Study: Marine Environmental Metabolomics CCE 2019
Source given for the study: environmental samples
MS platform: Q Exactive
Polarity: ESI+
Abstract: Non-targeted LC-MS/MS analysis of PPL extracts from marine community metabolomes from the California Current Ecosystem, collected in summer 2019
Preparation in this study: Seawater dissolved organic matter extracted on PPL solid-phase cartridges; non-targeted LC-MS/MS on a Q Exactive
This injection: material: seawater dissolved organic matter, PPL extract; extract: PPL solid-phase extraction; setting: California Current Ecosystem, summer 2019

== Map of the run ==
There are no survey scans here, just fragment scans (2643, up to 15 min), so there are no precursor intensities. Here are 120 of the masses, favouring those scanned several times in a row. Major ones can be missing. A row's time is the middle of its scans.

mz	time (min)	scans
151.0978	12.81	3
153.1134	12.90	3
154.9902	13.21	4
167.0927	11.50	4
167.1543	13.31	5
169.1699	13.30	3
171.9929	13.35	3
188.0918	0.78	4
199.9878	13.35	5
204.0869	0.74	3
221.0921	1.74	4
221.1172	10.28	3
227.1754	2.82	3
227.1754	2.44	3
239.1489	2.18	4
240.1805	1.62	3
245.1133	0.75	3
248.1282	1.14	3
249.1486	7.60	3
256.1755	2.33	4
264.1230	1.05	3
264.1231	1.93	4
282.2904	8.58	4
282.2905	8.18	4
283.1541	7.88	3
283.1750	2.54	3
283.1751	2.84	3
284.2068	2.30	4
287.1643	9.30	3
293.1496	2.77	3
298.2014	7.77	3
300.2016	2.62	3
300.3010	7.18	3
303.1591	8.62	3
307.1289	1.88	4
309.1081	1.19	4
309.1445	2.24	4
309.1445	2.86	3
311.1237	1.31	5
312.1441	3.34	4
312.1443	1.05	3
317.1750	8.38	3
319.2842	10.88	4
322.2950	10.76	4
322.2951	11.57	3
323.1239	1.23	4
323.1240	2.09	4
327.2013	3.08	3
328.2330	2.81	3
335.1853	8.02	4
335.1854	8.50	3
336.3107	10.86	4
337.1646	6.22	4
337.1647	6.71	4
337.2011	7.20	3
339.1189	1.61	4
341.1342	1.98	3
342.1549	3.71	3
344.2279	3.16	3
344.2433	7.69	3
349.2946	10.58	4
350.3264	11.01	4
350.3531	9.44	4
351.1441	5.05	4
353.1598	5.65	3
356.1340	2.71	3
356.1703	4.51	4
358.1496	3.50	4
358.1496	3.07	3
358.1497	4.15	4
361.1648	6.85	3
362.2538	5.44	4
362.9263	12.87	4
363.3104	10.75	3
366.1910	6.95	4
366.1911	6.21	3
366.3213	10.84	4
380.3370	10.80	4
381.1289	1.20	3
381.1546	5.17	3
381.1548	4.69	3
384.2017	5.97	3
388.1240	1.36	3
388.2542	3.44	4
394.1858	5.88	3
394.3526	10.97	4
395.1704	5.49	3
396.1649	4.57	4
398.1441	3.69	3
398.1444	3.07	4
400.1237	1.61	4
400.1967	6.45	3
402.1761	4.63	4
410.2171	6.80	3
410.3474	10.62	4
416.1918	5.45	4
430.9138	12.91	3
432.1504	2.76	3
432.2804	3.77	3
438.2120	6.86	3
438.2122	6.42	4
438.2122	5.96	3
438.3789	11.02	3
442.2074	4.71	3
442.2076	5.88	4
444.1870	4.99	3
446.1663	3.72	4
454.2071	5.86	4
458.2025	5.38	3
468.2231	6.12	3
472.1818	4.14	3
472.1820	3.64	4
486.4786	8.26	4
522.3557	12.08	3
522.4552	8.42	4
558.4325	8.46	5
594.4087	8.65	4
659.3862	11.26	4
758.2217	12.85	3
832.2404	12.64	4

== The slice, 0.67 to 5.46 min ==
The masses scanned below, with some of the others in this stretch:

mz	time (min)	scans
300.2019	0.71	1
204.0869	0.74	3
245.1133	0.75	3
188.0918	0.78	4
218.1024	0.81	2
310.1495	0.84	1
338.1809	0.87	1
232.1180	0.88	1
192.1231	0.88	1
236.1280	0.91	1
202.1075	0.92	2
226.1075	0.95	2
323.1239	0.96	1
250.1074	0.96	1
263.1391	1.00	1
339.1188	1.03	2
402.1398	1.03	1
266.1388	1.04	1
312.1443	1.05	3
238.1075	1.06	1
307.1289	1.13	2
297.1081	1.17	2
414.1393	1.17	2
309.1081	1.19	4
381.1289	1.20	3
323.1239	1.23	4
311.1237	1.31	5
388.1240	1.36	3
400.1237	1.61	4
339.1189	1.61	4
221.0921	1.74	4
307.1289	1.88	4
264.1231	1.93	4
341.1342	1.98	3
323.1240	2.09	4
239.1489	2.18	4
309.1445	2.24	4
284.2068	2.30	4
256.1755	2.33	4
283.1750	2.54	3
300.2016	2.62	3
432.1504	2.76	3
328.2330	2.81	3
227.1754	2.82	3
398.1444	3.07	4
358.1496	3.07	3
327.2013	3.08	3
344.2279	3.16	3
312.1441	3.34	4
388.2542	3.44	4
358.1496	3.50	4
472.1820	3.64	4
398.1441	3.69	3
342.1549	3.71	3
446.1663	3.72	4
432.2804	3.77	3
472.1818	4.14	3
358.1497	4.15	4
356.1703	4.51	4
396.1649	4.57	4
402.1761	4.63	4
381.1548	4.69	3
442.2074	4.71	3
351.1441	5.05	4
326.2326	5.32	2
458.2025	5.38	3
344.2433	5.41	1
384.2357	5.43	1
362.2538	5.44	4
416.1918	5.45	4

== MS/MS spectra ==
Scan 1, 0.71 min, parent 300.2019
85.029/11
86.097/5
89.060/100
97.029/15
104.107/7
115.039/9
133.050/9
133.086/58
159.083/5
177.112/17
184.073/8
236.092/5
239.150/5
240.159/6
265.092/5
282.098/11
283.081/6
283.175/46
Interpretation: [M+NH4]+ of C12H26O7, probably Hexaethylene glycol, OCCOCCOCCOCCOCCOCCO. (p = 0.90).
Candidates for C12H26O7 [M+NH4]+, with the chance of each:
- Hexaethylene glycol, OCCOCCOCCOCCOCCOCCO 90%
- none of these 10%
Fragment ions:
- 283.175 = C12H27O7+ (NH3 lost)
- 239.150 = C10H23O6+ from *OCCOCCOCCOCCOCCO
- 133.086 = C6H13O3+ from *CCOCCOCCO
- 133.050 = C5H9O4+
- 115.039 = C5H7O3+
- 97.029 = C5H5O2+
- 89.060 = C4H9O2+ from *CCOCCO
- 85.029 = C4H5O2+

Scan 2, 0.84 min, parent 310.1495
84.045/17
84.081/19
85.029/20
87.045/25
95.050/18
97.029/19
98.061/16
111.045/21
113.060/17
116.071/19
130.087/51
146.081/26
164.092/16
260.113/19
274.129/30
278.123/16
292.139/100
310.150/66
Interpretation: C12H24NO8+; most likely C12H23NO8 as [M+H]+. No structure assigned. (p = 0.94).
Fragment ions:
- 310.150 = C12H24NO8+ (precursor)
- 292.139 = C12H22NO7+ (H2O lost)
- 274.129 = C12H20NO6+ (2 H2O lost)
- 260.113 = C11H18NO6+
- 164.092 = C6H14NO4+ (C6H10O4 lost)
- 146.081 = C6H12NO3+ (C6H12O5 lost)
- 130.087 = C6H12NO2+ (C6H12O6 lost)
- 116.071 = C5H10NO2+ (C7H14O6 lost)
- 113.060 = C6H9O2+ (C6H15NO6 lost)
- 111.045 = C6H7O2+
- 98.061 = C5H8NO+
- 97.029 = C5H5O2+
- 95.050 = C6H7O+
- 87.045 = C4H7O2+
- 85.029 = C4H5O2+
- 84.081 = C5H10N+
- 84.045 = C4H6NO+

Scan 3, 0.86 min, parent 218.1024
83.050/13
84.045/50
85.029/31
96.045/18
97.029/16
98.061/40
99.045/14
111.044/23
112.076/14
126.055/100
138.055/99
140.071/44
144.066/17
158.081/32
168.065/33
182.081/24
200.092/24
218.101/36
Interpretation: The ion is C9H16NO5+. (p = 1.00).
Fragment ions:
- 218.101 = C9H16NO5+ (precursor)
- 200.092 = C9H14NO4+ (H2O lost)
- 182.081 = C9H12NO3+ (2 H2O lost)
- 168.065 = C8H10NO3+
- 158.081 = C7H12NO3+ (C2H4O2 lost)
- 144.066 = C6H10NO3+ (C3H6O2 lost)
- 140.071 = C7H10NO2+ (C2H6O3 lost)
- 138.055 = C7H8NO2+
- 126.055 = C6H8NO2+ (C3H8O3 lost)
- 112.076 = C6H10NO+ (C3H6O4 lost)
- 111.044 = C6H7O2+ (C3H9NO3 lost)
- 99.045 = C5H7O2+ (C4H9NO3 lost)
- 98.061 = C5H8NO+ (C4H8O4 lost)
- 97.029 = C5H5O2+ (C4H11NO3 lost)
- 96.045 = C5H6NO+ (C4H10O4 lost)
- 85.029 = C4H5O2+ (C5H11NO3 lost)
- 84.045 = C4H6NO+ (C5H10O4 lost)
- 83.050 = C5H7O+ (C4H9NO4 lost)

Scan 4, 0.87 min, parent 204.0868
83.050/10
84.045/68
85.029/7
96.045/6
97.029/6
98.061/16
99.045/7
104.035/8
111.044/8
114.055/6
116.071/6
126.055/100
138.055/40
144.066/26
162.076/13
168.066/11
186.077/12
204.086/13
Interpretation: The ion is C8H14NO5+. (p = 1.00).
Fragment ions:
- 204.086 = C8H14NO5+ (precursor)
- 186.077 = C8H12NO4+ (H2O lost)
- 168.066 = C8H10NO3+ (2 H2O lost)
- 162.076 = C6H12NO4+ (C2H2O lost)
- 144.066 = C6H10NO3+ (C2H4O2 lost)
- 138.055 = C7H8NO2+
- 126.055 = C6H8NO2+ (C2H6O3 lost)
- 116.071 = C5H10NO2+ (C3H4O3 lost)
- 114.055 = C5H8NO2+ (C3H6O3 lost)
- 111.044 = C6H7O2+ (C2H7NO3 lost)
- 104.035 = C3H6NO3+ (C5H8O2 lost)
- 99.045 = C5H7O2+ (C3H7NO3 lost)
- 98.061 = C5H8NO+ (C3H6O4 lost)
- 97.029 = C5H5O2+ (C3H9NO3 lost)
- 96.045 = C5H6NO+ (C3H8O4 lost)
- 85.029 = C4H5O2+ (C4H9NO3 lost)
- 84.045 = C4H6NO+ (C4H8O4 lost)
- 83.050 = C5H7O+ (C3H7NO4 lost)

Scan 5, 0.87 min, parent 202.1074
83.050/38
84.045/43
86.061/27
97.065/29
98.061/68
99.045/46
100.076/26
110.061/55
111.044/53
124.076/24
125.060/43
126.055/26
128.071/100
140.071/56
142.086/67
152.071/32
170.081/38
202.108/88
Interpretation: The ion is C9H16NO4+. (p = 1.00).
Fragment ions:
- 202.108 = C9H16NO4+ (precursor)
- 170.081 = C8H12NO3+ (CH4O lost)
- 152.071 = C8H10NO2+
- 142.086 = C7H12NO2+ (C2H4O2 lost)
- 140.071 = C7H10NO2+ (C2H6O2 lost)
- 128.071 = C6H10NO2+ (C3H6O2 lost)
- 126.055 = C6H8NO2+ (C3H8O2 lost)
- 125.060 = C7H9O2+ (C2H7NO2 lost)
- 124.076 = C7H10NO+ (C2H6O3 lost)
- 111.044 = C6H7O2+ (C3H9NO2 lost)
- 110.061 = C6H8NO+ (C3H8O3 lost)
- 100.076 = C5H10NO+ (C4H6O3 lost)
- 99.045 = C5H7O2+ (C4H9NO2 lost)
- 98.061 = C5H8NO+ (C4H8O3 lost)
- 97.065 = C6H9O+ (C3H7NO3 lost)
- 86.061 = C4H8NO+ (C5H8O3 lost)
- 84.045 = C4H6NO+ (C5H10O3 lost)
- 83.050 = C5H7O+ (C4H9NO3 lost)

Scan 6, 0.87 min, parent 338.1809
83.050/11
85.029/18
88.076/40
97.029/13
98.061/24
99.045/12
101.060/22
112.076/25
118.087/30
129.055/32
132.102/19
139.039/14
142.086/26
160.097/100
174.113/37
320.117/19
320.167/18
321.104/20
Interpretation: The ion is C14H28NO8+. (p = 0.99).
Fragment ions:
- 174.113 = C8H16NO3+ (C6H12O5 lost)
- 160.097 = C7H14NO3+ (C7H14O5 lost)
- 142.086 = C7H12NO2+ (C7H16O6 lost)
- 139.039 = C7H7O3+
- 132.102 = C6H14NO2+
- 129.055 = C6H9O3+
- 118.087 = C5H12NO2+
- 112.076 = C6H10NO+
- 101.060 = C5H9O2+
- 99.045 = C5H7O2+
- 98.061 = C5H8NO+
- 97.029 = C5H5O2+
- 88.076 = C4H10NO+
- 85.029 = C4H5O2+
- 83.050 = C5H7O+

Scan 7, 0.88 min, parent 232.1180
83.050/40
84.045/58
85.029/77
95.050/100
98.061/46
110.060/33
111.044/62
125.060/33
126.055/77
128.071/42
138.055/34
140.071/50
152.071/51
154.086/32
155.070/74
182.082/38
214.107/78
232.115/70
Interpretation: The ion is C10H18NO5+. (p = 1.00).
Fragment ions:
- 182.082 = C9H12NO3+
- 155.070 = C8H11O3+ (C2H7NO2 lost)
- 154.086 = C8H12NO2+ (C2H6O3 lost)
- 152.071 = C8H10NO2+
- 140.071 = C7H10NO2+ (C3H8O3 lost)
- 138.055 = C7H8NO2+
- 128.071 = C6H10NO2+ (C4H8O3 lost)
- 126.055 = C6H8NO2+ (C4H10O3 lost)
- 125.060 = C7H9O2+ (C3H9NO3 lost)
- 111.044 = C6H7O2+ (C4H11NO3 lost)
- 110.060 = C6H8NO+ (C4H10O4 lost)
- 98.061 = C5H8NO+ (C5H10O4 lost)
- 95.050 = C6H7O+ (C4H11NO4 lost)
- 85.029 = C4H5O2+ (C6H13NO3 lost)
- 84.045 = C4H6NO+ (C6H12O4 lost)
- 83.050 = C5H7O+ (C5H11NO4 lost)

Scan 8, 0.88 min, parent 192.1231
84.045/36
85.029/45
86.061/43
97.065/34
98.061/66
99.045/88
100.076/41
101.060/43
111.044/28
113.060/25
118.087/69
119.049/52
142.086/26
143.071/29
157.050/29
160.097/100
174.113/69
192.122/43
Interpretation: The ion is C8H18NO4+. (p = 1.00).
Fragment ions:
- 192.122 = C8H18NO4+ (precursor)
- 174.113 = C8H16NO3+ (H2O lost)
- 160.097 = C7H14NO3+ (CH4O lost)
- 143.071 = C7H11O3+
- 142.086 = C7H12NO2+
- 118.087 = C5H12NO2+ (C3H6O2 lost)
- 113.060 = C6H9O2+
- 111.044 = C6H7O2+
- 101.060 = C5H9O2+ (C3H9NO2 lost)
- 100.076 = C5H10NO+ (C3H8O3 lost)
- 99.045 = C5H7O2+
- 98.061 = C5H8NO+
- 97.065 = C6H9O+
- 86.061 = C4H8NO+ (C4H10O3 lost)
- 85.029 = C4H5O2+
- 84.045 = C4H6NO+

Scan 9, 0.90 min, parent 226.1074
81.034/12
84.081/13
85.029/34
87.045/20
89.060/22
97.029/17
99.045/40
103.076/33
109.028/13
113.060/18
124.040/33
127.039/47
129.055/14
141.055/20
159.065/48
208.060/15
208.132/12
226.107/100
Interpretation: Ion C11H16NO4+; neutral C11H15NO4, RDBE 5; structure open.
Fragment ions:
- 226.107 = C11H16NO4+ (precursor)
- 159.065 = C7H11O4+ (C4H5N lost)
- 141.055 = C7H9O3+ (C4H7NO lost)
- 129.055 = C6H9O3+ (C5H7NO lost)
- 127.039 = C6H7O3+ (C5H9NO lost)
- 124.040 = C6H6NO2+ (C5H10O2 lost)
- 113.060 = C6H9O2+ (C5H7NO2 lost)
- 109.028 = C6H5O2+ (C5H11NO2 lost)
- 103.076 = C5H11O2+ (C6H5NO2 lost)
- 99.045 = C5H7O2+ (C6H9NO2 lost)
- 97.029 = C5H5O2+ (C6H11NO2 lost)
- 89.060 = C4H9O2+ (C7H7NO2 lost)
- 87.045 = C4H7O2+ (C7H9NO2 lost)
- 85.029 = C4H5O2+ (C7H11NO2 lost)
- 84.081 = C5H10N+ (C6H6O4 lost)
- 81.034 = C5H5O+ (C6H11NO3 lost)

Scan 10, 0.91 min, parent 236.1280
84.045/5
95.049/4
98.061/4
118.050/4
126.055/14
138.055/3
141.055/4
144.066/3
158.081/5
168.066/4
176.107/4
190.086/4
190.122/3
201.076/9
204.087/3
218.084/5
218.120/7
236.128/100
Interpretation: The ion is C13H18NO3+. (p = 1.00).
Fragment ions:
- 236.128 = C13H18NO3+ (precursor)
- 190.122 = C12H16NO+ (CH2O2 lost)
- 176.107 = C11H14NO+ (C2H4O2 lost)
- 168.066 = C8H10NO3+ (C5H8 lost)
- 158.081 = C7H12NO3+ (C6H6 lost)
- 144.066 = C6H10NO3+ (C7H8 lost)
- 141.055 = C7H9O3+ (C6H9N lost)
- 138.055 = C7H8NO2+ (C6H10O lost)
- 126.055 = C6H8NO2+ (C7H10O lost)
- 118.050 = C4H8NO3+ (C9H10 lost)
- 98.061 = C5H8NO+ (C8H10O2 lost)
- 95.049 = C6H7O+ (C7H11NO2 lost)
- 84.045 = C4H6NO+ (C9H12O2 lost)

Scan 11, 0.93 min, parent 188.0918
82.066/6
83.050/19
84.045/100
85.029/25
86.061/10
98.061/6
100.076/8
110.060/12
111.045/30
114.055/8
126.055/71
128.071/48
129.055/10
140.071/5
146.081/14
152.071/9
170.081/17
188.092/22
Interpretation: The ion is C8H14NO4+. (p = 1.00).
Fragment ions:
- 188.092 = C8H14NO4+ (precursor)
- 170.081 = C8H12NO3+ (H2O lost)
- 152.071 = C8H10NO2+ (2 H2O lost)
- 146.081 = C6H12NO3+ (C2H2O lost)
- 140.071 = C7H10NO2+ (CH4O2 lost)
- 129.055 = C6H9O3+ (C2H5NO lost)
- 128.071 = C6H10NO2+ (C2H4O2 lost)
- 126.055 = C6H8NO2+ (C2H6O2 lost)
- 114.055 = C5H8NO2+ (C3H6O2 lost)
- 111.045 = C6H7O2+ (C2H7NO2 lost)
- 110.060 = C6H8NO+ (C2H6O3 lost)
- 100.076 = C5H10NO+ (C3H4O3 lost)
- 98.061 = C5H8NO+ (C3H6O3 lost)
- 86.061 = C4H8NO+ (C4H6O3 lost)
- 85.029 = C4H5O2+ (C4H9NO2 lost)
- 84.045 = C4H6NO+ (C4H8O3 lost)
- 83.050 = C5H7O+ (C3H7NO3 lost)
- 82.066 = C5H8N+ (C3H6O4 lost)

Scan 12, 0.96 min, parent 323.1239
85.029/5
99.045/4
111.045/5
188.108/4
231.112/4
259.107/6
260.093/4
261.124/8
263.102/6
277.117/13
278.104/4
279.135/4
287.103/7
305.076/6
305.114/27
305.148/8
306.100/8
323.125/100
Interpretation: The ion is C15H19N2O6+. (p = 0.99).
Fragment ions:
- 323.125 = C15H19N2O6+ (precursor)
- 305.114 = C15H17N2O5+ (H2O lost)
- 287.103 = C15H15N2O4+ (2 H2O lost)
- 279.135 = C14H19N2O4+ (CO2 lost)
- 278.104 = C14H16NO5+ (CH3NO lost)
- 261.124 = C14H17N2O3+ (CH2O3 lost)
- 260.093 = C14H14NO4+ (CH5NO2 lost)
- 188.108 = C12H14NO+ (C3H5NO5 lost)
- 111.045 = C6H7O2+
- 99.045 = C5H7O2+
- 85.029 = C4H5O2+

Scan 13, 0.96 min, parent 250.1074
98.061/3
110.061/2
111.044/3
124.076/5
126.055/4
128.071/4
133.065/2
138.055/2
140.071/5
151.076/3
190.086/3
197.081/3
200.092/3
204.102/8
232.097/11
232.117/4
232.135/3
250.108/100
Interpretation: The ion is C13H16NO4+. (p = 0.99).
Fragment ions:
- 250.108 = C13H16NO4+ (precursor)
- 232.097 = C13H14NO3+ (H2O lost)
- 204.102 = C12H14NO2+ (CH2O2 lost)
- 200.092 = C9H14NO4+ (C4H2 lost)
- 197.081 = C10H13O4+ (C3H3N lost)
- 151.076 = C9H11O2+ (C4H5NO2 lost)
- 140.071 = C7H10NO2+ (C6H6O2 lost)
- 138.055 = C7H8NO2+ (C6H8O2 lost)
- 133.065 = C9H9O+ (C4H7NO3 lost)
- 128.071 = C6H10NO2+ (C7H6O2 lost)
- 126.055 = C6H8NO2+ (C7H8O2 lost)
- 124.076 = C7H10NO+ (C6H6O3 lost)
- 111.044 = C6H7O2+ (C7H9NO2 lost)
- 110.061 = C6H8NO+ (C7H8O3 lost)
- 98.061 = C5H8NO+ (C8H8O3 lost)

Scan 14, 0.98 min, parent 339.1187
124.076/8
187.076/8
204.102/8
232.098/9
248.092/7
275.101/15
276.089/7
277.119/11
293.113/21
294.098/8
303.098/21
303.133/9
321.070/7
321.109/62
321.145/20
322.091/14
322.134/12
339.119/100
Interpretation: C15H19N2O7+; most likely C15H18N2O7 as [M+H]+. No structure assigned. (p = 0.85).
Fragment ions:
- 339.119 = C15H19N2O7+ (precursor)
- 321.109 = C15H17N2O6+ (H2O lost)
- 303.098 = C15H15N2O5+ (2 H2O lost)
- 294.098 = C14H16NO6+ (CH3NO lost)
- 293.113 = C14H17N2O5+ (CH2O2 lost)
- 277.119 = C14H17N2O4+ (CH2O3 lost)
- 275.101 = C11H17NO7+•
- 248.092 = C13H14NO4+ (C2H5NO3 lost)
- 232.098 = C13H14NO3+ (C2H5NO4 lost)
- 204.102 = C12H14NO2+ (C3H5NO5 lost)
- 187.076 = C12H11O2+ (C3H8N2O5 lost)
- 124.076 = C7H10NO+

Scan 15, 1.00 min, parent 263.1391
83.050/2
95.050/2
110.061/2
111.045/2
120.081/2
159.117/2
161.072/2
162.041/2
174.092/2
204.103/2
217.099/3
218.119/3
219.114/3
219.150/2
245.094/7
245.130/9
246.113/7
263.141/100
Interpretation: The ion is C14H19N2O3+. (p = 0.97).
Candidates for C14H18N2O3 [M+H]+, with the chance of each:
- Prolylyphenylalanine, O=C(O)C(Cc1ccccc1)NC(=O)C1CCCN1 27%
- none of these 73%
Fragment ions:
- 263.141 = C14H19N2O3+ (precursor)
- 246.113 = C14H16NO3+ (NH3 lost)
- 245.130 = C14H17N2O2+ (H2O lost)
- 219.150 = C13H19N2O+ (CO2 lost)
- 219.114 = C12H15N2O2+ (C2H4O lost)
- 218.119 = C13H16NO2+ (CH3NO lost)
- 217.099 = C12H13N2O2+ (C2H6O lost)
- 204.103 = C12H14NO2+ (C2H5NO lost)
- 174.092 = C11H12NO+ (C3H7NO2 lost)
- 161.072 = C9H9N2O+ (C5H10O2 lost)
- 159.117 = C12H15+ (C2H4N2O3 lost)
- 120.081 = C8H10N+ (C6H9NO3 lost)
- 111.045 = C6H7O2+ (C8H12N2O lost)
- 110.061 = C6H8NO+ (C8H11NO2 lost)
- 95.050 = C6H7O+ (C8H12N2O2 lost)
- 83.050 = C5H7O+ (C9H12N2O2 lost)

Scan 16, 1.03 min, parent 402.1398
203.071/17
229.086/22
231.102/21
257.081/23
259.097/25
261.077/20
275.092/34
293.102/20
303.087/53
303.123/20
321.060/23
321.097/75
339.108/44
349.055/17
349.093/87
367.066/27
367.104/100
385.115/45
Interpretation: C17H24NO10+; most likely C17H20O10 as [M+NH4]+. No structure assigned. (p = 0.96).
Fragment ions:
- 367.104 = C17H19O9+ (H2O + NH3 lost)
- 349.093 = C17H17O8+ (2 H2O + NH3 lost)
- 339.108 = C16H19O8+ (CH5NO2 lost)
- 321.097 = C16H17O7+
- 303.087 = C16H15O6+
- 293.102 = C15H17O6+ (C2H7NO4 lost)
- 275.092 = C15H15O5+
- 261.077 = C14H13O5+
- 259.097 = C15H15O4+
- 257.081 = C15H13O4+
- 231.102 = C14H15O3+ (C3H9NO7 lost)
- 229.086 = C14H13O3+
- 203.071 = C12H11O3+ (C5H13NO7 lost)

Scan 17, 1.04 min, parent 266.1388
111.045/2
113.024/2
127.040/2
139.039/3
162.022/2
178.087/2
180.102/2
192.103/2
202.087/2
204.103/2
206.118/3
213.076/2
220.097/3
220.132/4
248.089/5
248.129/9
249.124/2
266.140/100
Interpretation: The ion is C14H20NO4+. (p = 1.00).
Fragment ions:
- 266.140 = C14H20NO4+ (precursor)
- 248.129 = C14H18NO3+ (H2O lost)
- 220.097 = C12H14NO3+ (C2H6O lost)
- 206.118 = C12H16NO2+ (C2H4O2 lost)
- 204.103 = C12H14NO2+ (C2H6O2 lost)
- 202.087 = C12H12NO2+
- 192.103 = C11H14NO2+ (C3H6O2 lost)
- 180.102 = C10H14NO2+ (C4H6O2 lost)
- 178.087 = C10H12NO2+ (C4H8O2 lost)
- 139.039 = C7H7O3+ (C7H13NO lost)
- 127.040 = C6H7O3+ (C8H13NO lost)
- 113.024 = C5H5O3+ (C9H15NO lost)
- 111.045 = C6H7O2+ (C8H13NO2 lost)

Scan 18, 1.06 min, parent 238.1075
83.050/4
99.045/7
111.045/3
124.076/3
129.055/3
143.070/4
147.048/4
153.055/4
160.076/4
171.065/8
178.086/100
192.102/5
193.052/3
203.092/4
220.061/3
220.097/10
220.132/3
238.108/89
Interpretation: C12H16NO4+; most likely C12H15NO4 as [M+H]+. No structure assigned. (p = 0.90).
Fragment ions:
- 238.108 = C12H16NO4+ (precursor)
- 192.102 = C11H14NO2+ (CH2O2 lost)
- 178.086 = C10H12NO2+ (C2H4O2 lost)
- 171.065 = C8H11O4+ (C4H5N lost)
- 153.055 = C8H9O3+ (C4H7NO lost)
- 99.045 = C5H7O2+ (C7H9NO2 lost)

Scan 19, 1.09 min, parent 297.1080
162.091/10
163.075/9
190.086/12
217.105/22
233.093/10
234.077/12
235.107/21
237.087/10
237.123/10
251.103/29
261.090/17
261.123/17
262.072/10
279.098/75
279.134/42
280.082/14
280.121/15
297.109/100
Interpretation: The ion is C13H17N2O6+. (p = 1.00).
Fragment ions:
- 297.109 = C13H17N2O6+ (precursor)
- 280.082 = C13H14NO6+ (NH3 lost)
- 279.098 = C13H15N2O5+ (H2O lost)
- 262.072 = C13H12NO5+ (H2O + NH3 lost)
- 251.103 = C12H15N2O4+ (CH2O2 lost)
- 237.087 = C11H13N2O4+ (C2H4O2 lost)
- 234.077 = C12H12NO4+ (CH5NO2 lost)
- 233.093 = C12H13N2O3+ (CH2O2 + H2O lost)
- 190.086 = C11H12NO2+ (C2H5NO4 lost)
- 163.075 = C10H11O2+ (C3H6N2O4 lost)
- 162.091 = C10H12NO+ (C3H5NO5 lost)

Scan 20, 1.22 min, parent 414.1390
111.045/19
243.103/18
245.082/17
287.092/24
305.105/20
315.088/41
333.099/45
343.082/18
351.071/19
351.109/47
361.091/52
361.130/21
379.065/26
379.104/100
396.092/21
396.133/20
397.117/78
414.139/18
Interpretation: C18H24NO10+; most likely C18H20O10 as [M+NH4]+. No structure assigned. (p = 0.97).
Fragment ions:
- 414.139 = C18H24NO10+ (precursor)
- 379.104 = C18H19O9+ (H2O + NH3 lost)
- 351.109 = C17H19O8+ (CH5NO2 lost)
- 343.082 = C18H15O7+
- 333.099 = C17H17O7+
- 315.088 = C17H15O6+
- 287.092 = C16H15O5+
- 245.082 = C14H13O4+ (C4H11NO6 lost)
- 243.103 = C15H15O3+ (C3H9NO7 lost)
- 111.045 = C6H7O2+

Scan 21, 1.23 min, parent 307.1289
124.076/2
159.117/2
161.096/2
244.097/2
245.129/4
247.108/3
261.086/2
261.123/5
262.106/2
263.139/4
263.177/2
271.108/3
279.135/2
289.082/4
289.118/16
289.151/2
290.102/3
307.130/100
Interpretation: The ion is C15H19N2O5+. (p = 1.00).
Fragment ions:
- 307.130 = C15H19N2O5+ (precursor)
- 289.118 = C15H17N2O4+ (H2O lost)
- 279.135 = C14H19N2O4+ (CO lost)
- 271.108 = C15H15N2O3+ (2 H2O lost)
- 263.139 = C14H19N2O3+ (CO2 lost)
- 261.123 = C14H17N2O3+ (CH2O2 lost)
- 247.108 = C13H15N2O3+ (C2H4O2 lost)
- 245.129 = C14H17N2O2+ (CH2O3 lost)
- 161.096 = C11H13O+ (C4H6N2O4 lost)
- 159.117 = C12H15+ (C3H4N2O5 lost)
- 124.076 = C7H10NO+ (C8H9NO4 lost)

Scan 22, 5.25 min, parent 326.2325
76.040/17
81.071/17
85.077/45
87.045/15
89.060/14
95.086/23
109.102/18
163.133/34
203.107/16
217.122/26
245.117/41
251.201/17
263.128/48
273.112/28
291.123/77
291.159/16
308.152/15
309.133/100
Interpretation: Ion formula probably C18H32NO4+. Much of the strong signal is not assigned to this ion.

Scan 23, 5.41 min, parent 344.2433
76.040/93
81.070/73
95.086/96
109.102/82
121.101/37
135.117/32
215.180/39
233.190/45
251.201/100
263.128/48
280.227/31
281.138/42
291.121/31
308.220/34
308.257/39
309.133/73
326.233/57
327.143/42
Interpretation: C18H34NO5+; most likely C18H33NO5 as [M+H]+. No structure assigned. (p = 0.88). Class: Carboxylic acids and derivatives.
Candidates for C18H33NO5 [M+H]+, with the chance of each:
- O=C(O)CNC(=O)CCCCCCCCC(=O)CCCCCCO (in silico) 12%
- 16-(carboxymethylamino)-16-oxohexadecanoic acid, O=C(O)CCCCCCCCCCCCCCC(=O)NCC(=O)O (in silico) 3%
- none of these 85%
Fragment ions:
- 326.233 = C18H32NO4+ (H2O lost)
- 280.227 = C17H30NO2+ (CH2O2 + H2O lost)
- 251.201 = C16H27O2+ (C2H7NO3 lost)
- 233.190 = C16H25O+
- 215.180 = C16H23+
- 135.117 = C10H15+
- 121.101 = C9H13+
- 109.102 = C8H13+
- 95.086 = C7H11+
- 81.070 = C6H9+
- 76.040 = C2H6NO2+

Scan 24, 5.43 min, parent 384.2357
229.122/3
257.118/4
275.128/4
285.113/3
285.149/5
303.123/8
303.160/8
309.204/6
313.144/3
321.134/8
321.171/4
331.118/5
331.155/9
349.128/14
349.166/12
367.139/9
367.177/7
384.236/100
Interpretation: The ion is C18H35NNaO6+. This ion alone may not settle the call.

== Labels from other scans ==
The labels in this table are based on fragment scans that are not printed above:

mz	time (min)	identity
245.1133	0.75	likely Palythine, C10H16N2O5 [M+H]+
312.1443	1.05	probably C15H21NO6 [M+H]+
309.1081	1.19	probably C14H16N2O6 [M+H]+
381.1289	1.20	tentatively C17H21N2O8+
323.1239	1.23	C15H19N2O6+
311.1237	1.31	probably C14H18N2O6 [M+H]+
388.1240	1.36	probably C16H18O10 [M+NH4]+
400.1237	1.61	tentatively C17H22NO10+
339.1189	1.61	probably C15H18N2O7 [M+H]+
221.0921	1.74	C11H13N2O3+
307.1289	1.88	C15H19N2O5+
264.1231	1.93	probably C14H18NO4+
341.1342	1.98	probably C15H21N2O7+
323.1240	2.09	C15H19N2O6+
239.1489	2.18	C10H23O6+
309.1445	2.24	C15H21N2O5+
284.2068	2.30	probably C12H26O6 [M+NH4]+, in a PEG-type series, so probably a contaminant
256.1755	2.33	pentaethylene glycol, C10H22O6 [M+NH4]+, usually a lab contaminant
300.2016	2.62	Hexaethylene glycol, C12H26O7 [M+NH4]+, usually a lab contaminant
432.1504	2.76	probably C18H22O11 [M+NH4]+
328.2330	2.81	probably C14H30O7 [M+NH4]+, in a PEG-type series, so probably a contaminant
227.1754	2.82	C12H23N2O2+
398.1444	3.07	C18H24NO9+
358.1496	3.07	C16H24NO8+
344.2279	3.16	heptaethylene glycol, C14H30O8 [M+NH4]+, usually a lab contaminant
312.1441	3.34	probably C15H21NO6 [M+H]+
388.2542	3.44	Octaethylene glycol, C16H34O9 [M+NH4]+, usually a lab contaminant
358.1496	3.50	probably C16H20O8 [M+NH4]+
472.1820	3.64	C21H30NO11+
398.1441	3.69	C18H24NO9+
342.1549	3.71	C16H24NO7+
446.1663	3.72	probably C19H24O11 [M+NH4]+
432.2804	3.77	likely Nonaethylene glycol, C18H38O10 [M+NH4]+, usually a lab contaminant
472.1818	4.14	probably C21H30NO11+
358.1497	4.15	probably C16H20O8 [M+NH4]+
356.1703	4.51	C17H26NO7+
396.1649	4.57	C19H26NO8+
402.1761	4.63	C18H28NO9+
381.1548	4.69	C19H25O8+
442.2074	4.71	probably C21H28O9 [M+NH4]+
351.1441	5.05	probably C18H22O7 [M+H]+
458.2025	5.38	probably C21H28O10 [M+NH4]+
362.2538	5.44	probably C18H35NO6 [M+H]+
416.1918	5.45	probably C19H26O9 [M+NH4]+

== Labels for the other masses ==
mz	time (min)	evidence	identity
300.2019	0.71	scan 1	likely Hexaethylene glycol, C12H26O7 [M+NH4]+, usually a lab contaminant
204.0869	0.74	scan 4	C8H14NO5+
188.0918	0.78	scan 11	C8H14NO4+
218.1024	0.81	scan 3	C9H16NO5+
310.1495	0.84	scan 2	probably C12H23NO8 [M+H]+
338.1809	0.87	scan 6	C14H28NO8+
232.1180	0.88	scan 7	C10H18NO5+
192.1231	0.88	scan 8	C8H18NO4+
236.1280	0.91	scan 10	C13H18NO3+
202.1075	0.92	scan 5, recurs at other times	C9H16NO4+ (perhaps background, or a peak's tail)
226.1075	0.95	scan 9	C11H16NO4+
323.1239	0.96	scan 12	C15H19N2O6+
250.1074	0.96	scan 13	C13H16NO4+
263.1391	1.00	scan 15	C14H19N2O3+
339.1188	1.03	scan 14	probably C15H18N2O7 [M+H]+
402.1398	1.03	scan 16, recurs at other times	probably C17H20O10 [M+NH4]+ (perhaps background, or a peak's tail)
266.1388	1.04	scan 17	C14H20NO4+
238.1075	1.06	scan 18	probably C12H15NO4 [M+H]+
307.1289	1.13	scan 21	C15H19N2O5+
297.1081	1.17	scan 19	C13H17N2O6+
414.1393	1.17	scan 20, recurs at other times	probably C18H20O10 [M+NH4]+ (perhaps background, or a peak's tail)
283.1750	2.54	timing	probably [M+H]+ of the molecule that gives 300.2016 (Hexaethylene glycol), usually a lab contaminant
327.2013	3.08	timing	probably [M+H]+ of the molecule that gives 344.2279 (heptaethylene glycol), usually a lab contaminant
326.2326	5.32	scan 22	tentatively C18H32NO4+ (the spectrum may be mixed)
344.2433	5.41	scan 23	probably C18H33NO5 [M+H]+
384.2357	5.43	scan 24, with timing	probably [M+Na]+ of the molecule that gives 362.2538 (C18H35NO6)

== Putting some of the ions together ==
- At 2.62 min, 2 masses probably come from one molecule, Hexaethylene glycol (C12H26O7), usually a lab contaminant: 300.2016 [M+NH4]+ and 283.1750 [M+H]+.
- At 3.16 min, 2 masses probably come from one molecule, heptaethylene glycol (C14H30O8), usually a lab contaminant: 344.2279 [M+NH4]+ and 327.2013 [M+H]+.
- At 5.44 min, 2 masses probably come from one molecule, C18H35NO6: 362.2538 [M+H]+ and 384.2357 [M+Na]+.